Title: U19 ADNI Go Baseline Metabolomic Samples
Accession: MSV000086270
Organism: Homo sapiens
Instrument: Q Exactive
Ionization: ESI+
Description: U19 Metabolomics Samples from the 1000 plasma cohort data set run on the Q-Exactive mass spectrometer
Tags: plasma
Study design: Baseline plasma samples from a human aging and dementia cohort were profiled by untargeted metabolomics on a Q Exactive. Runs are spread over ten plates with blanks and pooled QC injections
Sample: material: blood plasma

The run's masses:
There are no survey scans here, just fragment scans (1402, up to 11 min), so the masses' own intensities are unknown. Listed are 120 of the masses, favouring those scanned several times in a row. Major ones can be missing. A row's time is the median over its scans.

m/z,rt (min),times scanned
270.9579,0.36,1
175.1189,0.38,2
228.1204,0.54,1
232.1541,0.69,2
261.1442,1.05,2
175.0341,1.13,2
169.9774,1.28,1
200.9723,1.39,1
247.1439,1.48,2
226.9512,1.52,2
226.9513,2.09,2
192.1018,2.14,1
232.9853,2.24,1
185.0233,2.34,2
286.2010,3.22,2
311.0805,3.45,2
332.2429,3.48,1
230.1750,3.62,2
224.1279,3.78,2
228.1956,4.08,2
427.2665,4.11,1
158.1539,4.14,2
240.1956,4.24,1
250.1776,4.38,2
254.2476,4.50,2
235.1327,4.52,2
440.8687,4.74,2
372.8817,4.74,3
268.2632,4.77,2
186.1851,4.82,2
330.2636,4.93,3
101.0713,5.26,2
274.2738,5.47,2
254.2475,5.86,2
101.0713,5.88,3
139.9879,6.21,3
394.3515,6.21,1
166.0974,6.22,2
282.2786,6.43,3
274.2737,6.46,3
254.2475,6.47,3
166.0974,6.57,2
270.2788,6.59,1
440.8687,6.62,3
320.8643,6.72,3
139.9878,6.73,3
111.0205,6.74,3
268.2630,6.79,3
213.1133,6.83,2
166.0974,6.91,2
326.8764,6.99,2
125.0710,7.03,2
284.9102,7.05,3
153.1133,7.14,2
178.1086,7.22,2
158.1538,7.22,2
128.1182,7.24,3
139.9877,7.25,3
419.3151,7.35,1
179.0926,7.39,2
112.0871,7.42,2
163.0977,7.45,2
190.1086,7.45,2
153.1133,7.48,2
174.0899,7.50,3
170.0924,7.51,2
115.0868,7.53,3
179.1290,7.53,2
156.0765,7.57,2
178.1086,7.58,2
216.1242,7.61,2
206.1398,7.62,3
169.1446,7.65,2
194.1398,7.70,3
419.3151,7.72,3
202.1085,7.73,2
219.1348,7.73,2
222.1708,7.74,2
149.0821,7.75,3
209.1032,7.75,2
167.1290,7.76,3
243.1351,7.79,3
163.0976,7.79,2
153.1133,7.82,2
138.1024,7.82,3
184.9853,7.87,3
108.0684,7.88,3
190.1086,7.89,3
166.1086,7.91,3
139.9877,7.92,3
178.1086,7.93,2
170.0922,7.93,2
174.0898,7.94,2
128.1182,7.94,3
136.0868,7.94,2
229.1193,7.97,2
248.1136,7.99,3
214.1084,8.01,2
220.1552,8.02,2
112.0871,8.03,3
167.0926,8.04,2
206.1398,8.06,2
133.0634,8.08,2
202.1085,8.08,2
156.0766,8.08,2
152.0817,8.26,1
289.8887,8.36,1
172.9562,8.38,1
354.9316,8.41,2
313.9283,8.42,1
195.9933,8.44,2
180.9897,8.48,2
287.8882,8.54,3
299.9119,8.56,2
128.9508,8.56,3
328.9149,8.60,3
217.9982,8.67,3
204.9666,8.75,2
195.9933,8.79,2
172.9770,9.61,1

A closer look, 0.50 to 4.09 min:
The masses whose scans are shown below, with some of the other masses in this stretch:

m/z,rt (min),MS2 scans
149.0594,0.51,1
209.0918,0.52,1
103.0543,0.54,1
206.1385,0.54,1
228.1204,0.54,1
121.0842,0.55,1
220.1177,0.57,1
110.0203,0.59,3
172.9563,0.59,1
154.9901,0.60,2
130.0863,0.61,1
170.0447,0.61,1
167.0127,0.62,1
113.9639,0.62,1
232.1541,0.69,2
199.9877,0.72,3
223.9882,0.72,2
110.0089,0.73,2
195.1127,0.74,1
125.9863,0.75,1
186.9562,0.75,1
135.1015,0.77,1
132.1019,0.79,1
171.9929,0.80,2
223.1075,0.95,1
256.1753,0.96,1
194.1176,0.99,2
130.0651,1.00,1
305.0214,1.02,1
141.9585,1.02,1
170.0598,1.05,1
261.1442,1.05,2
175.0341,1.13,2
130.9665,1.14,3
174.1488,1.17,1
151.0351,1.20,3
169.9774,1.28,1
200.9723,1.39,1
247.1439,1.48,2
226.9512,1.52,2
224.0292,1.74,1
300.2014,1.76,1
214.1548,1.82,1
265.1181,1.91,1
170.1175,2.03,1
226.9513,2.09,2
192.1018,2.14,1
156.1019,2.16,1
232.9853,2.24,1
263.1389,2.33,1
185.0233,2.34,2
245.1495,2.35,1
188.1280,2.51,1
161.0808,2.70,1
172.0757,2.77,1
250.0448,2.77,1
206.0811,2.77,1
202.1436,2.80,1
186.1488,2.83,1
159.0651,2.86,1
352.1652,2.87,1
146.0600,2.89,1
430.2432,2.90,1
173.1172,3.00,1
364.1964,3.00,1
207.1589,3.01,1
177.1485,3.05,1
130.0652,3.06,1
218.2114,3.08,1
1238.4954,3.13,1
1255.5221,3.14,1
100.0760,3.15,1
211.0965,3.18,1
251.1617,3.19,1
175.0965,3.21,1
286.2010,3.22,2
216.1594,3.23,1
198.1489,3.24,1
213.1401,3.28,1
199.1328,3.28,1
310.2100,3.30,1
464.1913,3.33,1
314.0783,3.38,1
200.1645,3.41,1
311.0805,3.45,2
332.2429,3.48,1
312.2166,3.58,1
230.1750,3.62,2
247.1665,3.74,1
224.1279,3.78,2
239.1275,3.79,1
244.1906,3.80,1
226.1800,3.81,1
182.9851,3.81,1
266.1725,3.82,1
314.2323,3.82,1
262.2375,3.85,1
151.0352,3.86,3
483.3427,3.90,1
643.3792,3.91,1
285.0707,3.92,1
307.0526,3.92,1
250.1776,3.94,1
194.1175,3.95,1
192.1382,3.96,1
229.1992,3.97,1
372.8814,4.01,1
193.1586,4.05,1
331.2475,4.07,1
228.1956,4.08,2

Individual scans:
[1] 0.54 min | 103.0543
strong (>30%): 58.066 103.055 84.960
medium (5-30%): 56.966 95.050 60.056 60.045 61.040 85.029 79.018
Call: Tentative composition C8H7+. The call may need more than this one scan. Some main peaks are unassigned, so the spectrum may be mixed.

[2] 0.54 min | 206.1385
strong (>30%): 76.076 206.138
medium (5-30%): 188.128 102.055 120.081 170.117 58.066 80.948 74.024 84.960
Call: [M+H]+, C9H19NO4, CC(C)(CO)C(O)C(=O)NCCCO, Dexpanthenol [level 2] Isomers are not excluded. Belongs to Lipids and lipid-like molecules / Fatty Acyls.
Peaks:
- m/z 206.138 C9H20NO4+ (precursor)
- m/z 188.128 C9H18NO3+ loss of H2O
- m/z 170.117 C9H16NO2+ loss of 2 H2O
- m/z 102.055 C4H8NO2+ from *C(=O)NCCCO
- m/z 76.076 C3H10NO+
- m/z 74.024 C2H4NO2+
- m/z 58.066 C3H8N+

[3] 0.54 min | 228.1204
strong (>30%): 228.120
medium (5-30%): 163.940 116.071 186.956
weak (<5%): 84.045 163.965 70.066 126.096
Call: Comes out with scan 2, and together they fit one molecule, C9H19NO4, as [M+H]+ there and [M+Na]+ here. So this ion is probably C9H19NNaO4+.

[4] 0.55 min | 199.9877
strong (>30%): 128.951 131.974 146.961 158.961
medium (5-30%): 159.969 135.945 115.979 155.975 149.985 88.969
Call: Reads as inorganic or metal-containing ion.

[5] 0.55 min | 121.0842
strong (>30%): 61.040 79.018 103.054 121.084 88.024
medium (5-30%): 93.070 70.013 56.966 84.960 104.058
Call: Tentative composition C8H10N+. What was isolated is the M+1 isotope of that ion.

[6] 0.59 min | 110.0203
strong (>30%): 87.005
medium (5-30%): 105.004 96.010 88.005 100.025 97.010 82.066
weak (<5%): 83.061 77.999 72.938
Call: Reads as inorganic or metal-containing ion.

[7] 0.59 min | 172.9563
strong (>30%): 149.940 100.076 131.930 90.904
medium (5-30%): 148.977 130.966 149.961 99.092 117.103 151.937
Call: Reads as inorganic or metal-containing ion.

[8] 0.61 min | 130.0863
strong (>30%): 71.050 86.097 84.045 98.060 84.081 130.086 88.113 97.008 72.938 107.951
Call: Likely formula C6H11NO2 ([M+H]+, ion C6H12NO2+).
Peaks:
- m/z 130.086 C6H12NO2+ (precursor)
- m/z 98.060 C5H8NO+ loss of CH4O
- m/z 86.097 C5H12N+ loss of CO2
- m/z 84.081 C5H10N+ loss of CH2O2
- m/z 84.045 C4H6NO+ loss of C2H6O
- m/z 71.050 C4H7O+ loss of C2H5NO

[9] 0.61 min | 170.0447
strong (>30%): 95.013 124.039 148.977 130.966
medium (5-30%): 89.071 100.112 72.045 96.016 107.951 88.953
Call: Tentatively N-(2-furoyl)glycine, O=C(O)CNC(=O)c1ccco1 (C7H7NO4, [M+H]+).
Peaks:
- m/z 124.039 C6H6NO2+ loss of CH2O2
- m/z 95.013 C5H3O2+ loss of C2H5NO2
- m/z 72.045 C3H6NO+ loss of C4H2O3
Structure candidates for C7H7NO4 [M+H]+, most likely first:
- 63% N-(2-furoyl)glycine, O=C(O)CNC(=O)c1ccco1
- 37% not listed

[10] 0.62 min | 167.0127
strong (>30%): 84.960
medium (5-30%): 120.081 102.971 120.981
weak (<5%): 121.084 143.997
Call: Likely calcium adduct ion: CaC5H7N2O2+.

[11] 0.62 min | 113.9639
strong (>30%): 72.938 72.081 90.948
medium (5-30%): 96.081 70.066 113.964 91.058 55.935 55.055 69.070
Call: Likely iron adduct ion: FeC2H4NO+. This scan alone may not settle the call.

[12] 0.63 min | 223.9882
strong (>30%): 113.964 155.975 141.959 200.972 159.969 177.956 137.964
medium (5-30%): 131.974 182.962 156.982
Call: Reads as inorganic or metal-containing ion.

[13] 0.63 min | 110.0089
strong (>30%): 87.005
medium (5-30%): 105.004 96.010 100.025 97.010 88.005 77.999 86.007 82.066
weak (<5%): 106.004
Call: Likely magnesium adduct ion: MgC3H4NO2+.

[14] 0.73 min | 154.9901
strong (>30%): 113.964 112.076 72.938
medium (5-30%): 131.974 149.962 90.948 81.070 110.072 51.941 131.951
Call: Reads as inorganic or metal-containing ion.

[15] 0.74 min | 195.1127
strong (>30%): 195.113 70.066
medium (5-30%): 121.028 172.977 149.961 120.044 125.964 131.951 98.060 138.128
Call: Tentative composition C10H15N2O2+.

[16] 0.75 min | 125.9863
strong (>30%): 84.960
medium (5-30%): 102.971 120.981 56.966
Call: Likely calcium adduct ion: CaC3H4NO2+.

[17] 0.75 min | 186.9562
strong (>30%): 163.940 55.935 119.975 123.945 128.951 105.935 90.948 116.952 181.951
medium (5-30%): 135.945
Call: Reads as inorganic or metal-containing ion.

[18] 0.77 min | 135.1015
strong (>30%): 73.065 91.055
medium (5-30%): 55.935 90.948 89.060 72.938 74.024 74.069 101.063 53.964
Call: Likely 2-(2-Ethoxyethoxy)ethanol, CCOCCOCCO (C6H14O3, [M+H]+). Class: Organooxygen compounds.
Peaks:
- m/z 89.060 C4H9O2+ loss of C2H6O
- m/z 73.065 C4H9O+ from *CCOCC
Structure candidates for C6H14O3 [M+H]+, most likely first:
- 81% 2-(2-Ethoxyethoxy)ethanol, CCOCCOCCO
- 19% not listed

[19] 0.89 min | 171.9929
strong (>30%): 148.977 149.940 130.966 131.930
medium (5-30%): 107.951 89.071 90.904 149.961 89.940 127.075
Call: Reads as inorganic or metal-containing ion.

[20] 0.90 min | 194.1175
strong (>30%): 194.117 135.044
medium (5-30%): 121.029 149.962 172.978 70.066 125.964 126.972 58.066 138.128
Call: Ion formula C11H16NO2+; adduct and structure open. This scan alone may not settle the call.

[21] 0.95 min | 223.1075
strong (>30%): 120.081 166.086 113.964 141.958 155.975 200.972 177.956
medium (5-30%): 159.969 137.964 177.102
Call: Likely Glycyl-phenylalanine, NCC(=O)NC(Cc1ccccc1)C(=O)O or a close isomer (C11H14N2O3, [M+H]+). Some main peaks are unassigned, so the spectrum may be mixed.

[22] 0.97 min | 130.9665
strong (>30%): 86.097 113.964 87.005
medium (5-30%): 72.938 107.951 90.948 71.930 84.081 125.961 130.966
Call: Likely iron adduct ion: FeC2H5NO2+.

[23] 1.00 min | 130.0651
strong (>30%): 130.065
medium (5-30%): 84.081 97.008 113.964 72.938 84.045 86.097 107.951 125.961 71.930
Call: Tentative composition C9H8N+. Possibly formed in the source. Some main peaks are unassigned, so the spectrum may be mixed.

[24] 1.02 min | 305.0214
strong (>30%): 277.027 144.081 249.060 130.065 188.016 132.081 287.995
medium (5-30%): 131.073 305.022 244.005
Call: Likely iron adduct ion: FeC12H13N2O4+. This scan alone may not settle the call.

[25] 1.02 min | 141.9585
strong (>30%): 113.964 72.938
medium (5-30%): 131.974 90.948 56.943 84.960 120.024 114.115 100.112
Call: Reads as inorganic or metal-containing ion.

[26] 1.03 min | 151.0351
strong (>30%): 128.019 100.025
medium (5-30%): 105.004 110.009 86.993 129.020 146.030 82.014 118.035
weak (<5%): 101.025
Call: Likely magnesium adduct ion: MgC5H7N2O2+.

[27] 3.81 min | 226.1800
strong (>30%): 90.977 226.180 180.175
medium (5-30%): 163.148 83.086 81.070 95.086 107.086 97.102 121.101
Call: Tentative composition C13H24NO2+.
Peaks:
- m/z 226.180 C13H24NO2+ (precursor)
- m/z 180.175 C12H22N+ loss of CH2O2
- m/z 163.148 C12H19+ loss of CH5NO2
- m/z 121.101 C9H13+
- m/z 107.086 C8H11+
- m/z 97.102 C7H13+
- m/z 95.086 C7H11+
- m/z 83.086 C6H11+
- m/z 81.070 C6H9+

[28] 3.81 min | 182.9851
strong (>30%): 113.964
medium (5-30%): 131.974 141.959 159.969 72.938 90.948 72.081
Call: Reads as inorganic or metal-containing ion.

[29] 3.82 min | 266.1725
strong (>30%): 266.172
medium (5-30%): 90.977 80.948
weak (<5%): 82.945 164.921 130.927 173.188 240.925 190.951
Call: Ion formula C13H25NNaO3+; adduct and structure open. This ion alone may not settle the call.

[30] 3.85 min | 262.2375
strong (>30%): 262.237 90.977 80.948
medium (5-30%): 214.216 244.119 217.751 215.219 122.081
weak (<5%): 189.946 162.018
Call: Tentative composition C14H32NO3+. This scan alone may not settle the call.

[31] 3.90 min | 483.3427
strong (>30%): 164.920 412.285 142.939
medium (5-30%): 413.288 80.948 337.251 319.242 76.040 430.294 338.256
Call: Ion formula C26H47N2O6+; adduct and structure open. Some main peaks are unassigned, so the spectrum may be mixed.

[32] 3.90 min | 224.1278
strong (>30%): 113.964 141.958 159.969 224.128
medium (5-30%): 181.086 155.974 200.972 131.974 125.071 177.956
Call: Tentative composition C12H18NO3+. The call may need more than this one scan. Some main peaks are unassigned, so the spectrum may be mixed.

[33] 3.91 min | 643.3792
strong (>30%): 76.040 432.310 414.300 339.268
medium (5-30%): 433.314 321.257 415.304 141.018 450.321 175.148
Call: Tentatively Glycochenodeoxycholic acid 3-glucuronide, CC(CCC(=O)NCC(=O)O)C1CCC2C3C(O)CC4CC(OC5OC(C(=O)O)C(O)C(O)C5O)CCC4(C)C3CCC12C or a related isomer (C32H51NO11, [M+NH4]+). Class: Steroids and steroid derivatives.
Peaks:
- m/z 450.321 C26H44NO5+
- m/z 432.310 C26H42NO4+
- m/z 414.300 C26H40NO3+
- m/z 339.268 C24H35O+
- m/z 321.257 C24H33+
- m/z 175.148 C13H19+
- m/z 141.018 C6H5O4+
- m/z 76.040 C2H6NO2+
Structure candidates for C32H51NO11 [M+NH4]+, most likely first:
- 33% Glycochenodeoxycholic acid 3-glucuronide, CC(CCC(=O)NCC(=O)O)C1CCC2C3C(O)CC4CC(OC5OC(C(=O)O)C(O)C(O)C5O)CCC4(C)C3CCC12C
- 67% not listed

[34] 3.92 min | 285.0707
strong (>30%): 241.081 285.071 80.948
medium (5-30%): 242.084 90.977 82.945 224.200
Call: Reads as inorganic or metal-containing ion. This scan alone may not settle the call.

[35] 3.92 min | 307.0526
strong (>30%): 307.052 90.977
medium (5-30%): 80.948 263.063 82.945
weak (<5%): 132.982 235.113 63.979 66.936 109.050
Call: Precursor loses CO2 to 263.063. Fragments with one fitting formula: 109.050 C3H9O4+.

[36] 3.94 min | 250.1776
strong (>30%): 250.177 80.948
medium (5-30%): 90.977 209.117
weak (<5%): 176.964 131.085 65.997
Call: Ion formula C13H25NNaO2+; adduct and structure open. This ion alone may not settle the call.

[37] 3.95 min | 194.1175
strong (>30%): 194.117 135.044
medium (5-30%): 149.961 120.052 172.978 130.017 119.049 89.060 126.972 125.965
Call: Ion formula C11H16NO2+; adduct and structure open. This scan alone may not settle the call.

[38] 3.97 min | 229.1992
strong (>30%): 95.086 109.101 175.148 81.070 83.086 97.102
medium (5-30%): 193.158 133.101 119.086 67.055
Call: Ion formula C13H26NO2+; adduct and structure open. Class: Fatty Acyls. What was isolated is the M+1 isotope of that ion.

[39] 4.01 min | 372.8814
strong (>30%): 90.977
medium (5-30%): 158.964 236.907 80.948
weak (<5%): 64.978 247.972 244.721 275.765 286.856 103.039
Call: Reads as inorganic or metal-containing ion.

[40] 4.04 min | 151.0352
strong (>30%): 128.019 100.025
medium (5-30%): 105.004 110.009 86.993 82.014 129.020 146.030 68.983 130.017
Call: Likely magnesium adduct ion: MgC5H7N2O2+.

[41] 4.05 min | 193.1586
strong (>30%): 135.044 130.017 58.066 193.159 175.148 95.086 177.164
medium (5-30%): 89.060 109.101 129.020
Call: Ion formula C13H21O+; adduct and structure open. Possibly formed in the source. Some main peaks are unassigned, so the spectrum may be mixed.

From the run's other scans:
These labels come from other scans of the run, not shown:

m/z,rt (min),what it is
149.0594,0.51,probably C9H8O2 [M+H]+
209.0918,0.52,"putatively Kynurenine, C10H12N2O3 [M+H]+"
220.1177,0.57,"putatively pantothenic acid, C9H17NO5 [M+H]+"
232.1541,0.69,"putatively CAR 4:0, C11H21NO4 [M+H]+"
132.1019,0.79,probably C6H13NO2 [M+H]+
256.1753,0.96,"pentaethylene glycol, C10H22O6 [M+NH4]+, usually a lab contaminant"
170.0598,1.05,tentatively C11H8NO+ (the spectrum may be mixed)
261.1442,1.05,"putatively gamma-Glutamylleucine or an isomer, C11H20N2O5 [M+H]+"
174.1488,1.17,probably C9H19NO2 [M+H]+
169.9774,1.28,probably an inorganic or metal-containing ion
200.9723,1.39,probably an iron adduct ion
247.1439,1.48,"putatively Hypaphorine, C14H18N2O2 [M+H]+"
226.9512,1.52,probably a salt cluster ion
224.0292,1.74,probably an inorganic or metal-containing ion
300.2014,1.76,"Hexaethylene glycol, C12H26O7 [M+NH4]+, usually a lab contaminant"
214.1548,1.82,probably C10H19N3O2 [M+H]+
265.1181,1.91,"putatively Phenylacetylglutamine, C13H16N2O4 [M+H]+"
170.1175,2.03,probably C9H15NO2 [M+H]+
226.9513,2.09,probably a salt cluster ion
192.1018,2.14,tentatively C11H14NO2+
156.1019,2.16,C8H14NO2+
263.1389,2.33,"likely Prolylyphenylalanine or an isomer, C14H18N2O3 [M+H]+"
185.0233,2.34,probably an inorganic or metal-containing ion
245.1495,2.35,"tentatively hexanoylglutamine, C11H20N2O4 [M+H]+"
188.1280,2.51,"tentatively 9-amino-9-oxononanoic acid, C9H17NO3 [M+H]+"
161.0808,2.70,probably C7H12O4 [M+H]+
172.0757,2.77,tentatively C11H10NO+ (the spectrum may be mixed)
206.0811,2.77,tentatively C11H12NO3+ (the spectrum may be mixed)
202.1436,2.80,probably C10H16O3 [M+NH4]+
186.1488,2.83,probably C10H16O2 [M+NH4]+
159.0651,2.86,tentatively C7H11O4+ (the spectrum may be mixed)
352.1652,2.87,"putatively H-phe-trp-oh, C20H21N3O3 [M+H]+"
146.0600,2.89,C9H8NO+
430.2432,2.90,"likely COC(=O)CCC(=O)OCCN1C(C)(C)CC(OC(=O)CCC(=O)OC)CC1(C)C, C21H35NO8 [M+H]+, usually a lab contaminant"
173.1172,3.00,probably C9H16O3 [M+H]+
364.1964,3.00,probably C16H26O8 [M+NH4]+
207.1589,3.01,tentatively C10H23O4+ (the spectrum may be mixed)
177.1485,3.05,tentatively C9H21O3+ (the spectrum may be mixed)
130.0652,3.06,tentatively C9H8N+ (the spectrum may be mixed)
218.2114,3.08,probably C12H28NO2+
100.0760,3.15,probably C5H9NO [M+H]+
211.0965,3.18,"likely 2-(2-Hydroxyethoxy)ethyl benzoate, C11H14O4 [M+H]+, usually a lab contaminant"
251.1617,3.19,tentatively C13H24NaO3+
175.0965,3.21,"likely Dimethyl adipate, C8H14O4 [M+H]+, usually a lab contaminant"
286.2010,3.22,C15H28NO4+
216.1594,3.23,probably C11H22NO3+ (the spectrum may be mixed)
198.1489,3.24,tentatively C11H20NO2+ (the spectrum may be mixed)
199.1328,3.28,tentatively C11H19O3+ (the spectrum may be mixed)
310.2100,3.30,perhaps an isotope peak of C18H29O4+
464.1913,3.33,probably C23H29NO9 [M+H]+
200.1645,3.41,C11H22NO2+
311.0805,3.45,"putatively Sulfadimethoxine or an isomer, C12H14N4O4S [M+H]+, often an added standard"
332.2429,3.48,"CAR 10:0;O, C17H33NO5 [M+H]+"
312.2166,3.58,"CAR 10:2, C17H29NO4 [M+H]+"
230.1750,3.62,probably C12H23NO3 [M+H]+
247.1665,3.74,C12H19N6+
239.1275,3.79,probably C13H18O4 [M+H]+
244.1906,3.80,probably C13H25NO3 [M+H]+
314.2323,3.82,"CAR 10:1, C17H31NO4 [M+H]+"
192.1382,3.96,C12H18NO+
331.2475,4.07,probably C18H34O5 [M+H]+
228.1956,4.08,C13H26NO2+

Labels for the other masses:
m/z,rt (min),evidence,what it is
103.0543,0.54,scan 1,tentatively C8H7+ (the spectrum may be mixed)
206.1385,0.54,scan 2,"putatively Dexpanthenol, C9H19NO4 [M+H]+"
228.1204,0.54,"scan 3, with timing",probably [M+Na]+ of the molecule that gives 206.1385 (putatively Dexpanthenol)
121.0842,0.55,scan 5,perhaps an isotope peak of C8H10N+
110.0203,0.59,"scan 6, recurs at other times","probably an inorganic or metal-containing ion (perhaps background, or a peak's tail)"
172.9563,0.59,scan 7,probably an inorganic or metal-containing ion
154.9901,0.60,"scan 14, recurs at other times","probably an inorganic or metal-containing ion (perhaps background, or a peak's tail)"
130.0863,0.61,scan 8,probably C6H11NO2 [M+H]+
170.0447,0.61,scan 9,"tentatively N-(2-furoyl)glycine, C7H7NO4 [M+H]+"
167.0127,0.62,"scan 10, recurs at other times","probably a calcium adduct ion (perhaps background, or a peak's tail)"
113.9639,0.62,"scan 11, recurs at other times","probably an iron adduct ion (perhaps background, or a peak's tail)"
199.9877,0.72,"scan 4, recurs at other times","probably an inorganic or metal-containing ion (perhaps background, or a peak's tail)"
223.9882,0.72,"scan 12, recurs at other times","probably an inorganic or metal-containing ion (perhaps background, or a peak's tail)"
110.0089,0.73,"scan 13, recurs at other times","probably a magnesium adduct ion (perhaps background, or a peak's tail)"
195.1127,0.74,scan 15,tentatively C10H15N2O2+
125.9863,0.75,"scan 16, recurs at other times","probably a calcium adduct ion (perhaps background, or a peak's tail)"
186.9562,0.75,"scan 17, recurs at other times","probably an inorganic or metal-containing ion (perhaps background, or a peak's tail)"
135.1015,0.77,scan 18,"likely 2-(2-Ethoxyethoxy)ethanol, C6H14O3 [M+H]+, usually a lab contaminant"
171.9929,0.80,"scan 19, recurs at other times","probably an inorganic or metal-containing ion (perhaps background, or a peak's tail)"
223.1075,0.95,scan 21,"likely Glycyl-phenylalanine or an isomer, C11H14N2O3 [M+H]+ (the spectrum may be mixed)"
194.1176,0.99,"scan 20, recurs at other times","probably C11H16NO2+ (perhaps background, or a peak's tail)"
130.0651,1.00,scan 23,tentatively C9H8N+ (the spectrum may be mixed)
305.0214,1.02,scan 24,probably an iron adduct ion
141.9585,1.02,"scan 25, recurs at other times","probably an inorganic or metal-containing ion (perhaps background, or a peak's tail)"
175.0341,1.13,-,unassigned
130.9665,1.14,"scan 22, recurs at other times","probably an iron adduct ion (perhaps background, or a peak's tail)"
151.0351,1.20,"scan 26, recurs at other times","probably a magnesium adduct ion (perhaps background, or a peak's tail)"
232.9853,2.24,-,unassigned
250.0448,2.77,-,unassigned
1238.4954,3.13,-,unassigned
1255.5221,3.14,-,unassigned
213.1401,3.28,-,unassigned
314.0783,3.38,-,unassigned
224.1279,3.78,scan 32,tentatively C12H18NO3+ (the spectrum may be mixed)
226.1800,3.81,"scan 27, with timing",probably [M+H-H2O]+ of the molecule that gives 244.1906 (C13H25NO3)
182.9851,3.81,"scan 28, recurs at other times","probably an inorganic or metal-containing ion (perhaps background, or a peak's tail)"
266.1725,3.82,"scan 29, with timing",probably [M+Na]+ of the molecule that gives 244.1906 (C13H25NO3)
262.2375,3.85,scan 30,tentatively C14H32NO3+
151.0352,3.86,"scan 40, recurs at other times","probably a magnesium adduct ion (perhaps background, or a peak's tail)"
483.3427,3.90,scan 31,probably C26H47N2O6+ (the spectrum may be mixed)
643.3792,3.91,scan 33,"tentatively Glycochenodeoxycholic acid 3-glucuronide or an isomer, C32H51NO11 [M+NH4]+"
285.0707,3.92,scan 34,probably an inorganic or metal-containing ion
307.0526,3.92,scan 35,unassigned
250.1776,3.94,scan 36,probably C13H25NNaO2+
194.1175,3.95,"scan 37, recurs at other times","probably C11H16NO2+ (perhaps background, or a peak's tail)"
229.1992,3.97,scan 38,perhaps an isotope peak of C13H26NO2+
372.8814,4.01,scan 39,probably an inorganic or metal-containing ion
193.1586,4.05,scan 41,probably C13H21O+ (the spectrum may be mixed)

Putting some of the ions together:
- At 0.54 min, 2 masses probably come from one molecule, putatively Dexpanthenol (C9H19NO4): 206.1385 [M+H]+ and 228.1204 [M+Na]+.
- At 3.80 min, 3 masses probably come from one molecule, C13H25NO3: 244.1906 [M+H]+, 266.1725 [M+Na]+ and 226.1800 [M+H-H2O]+.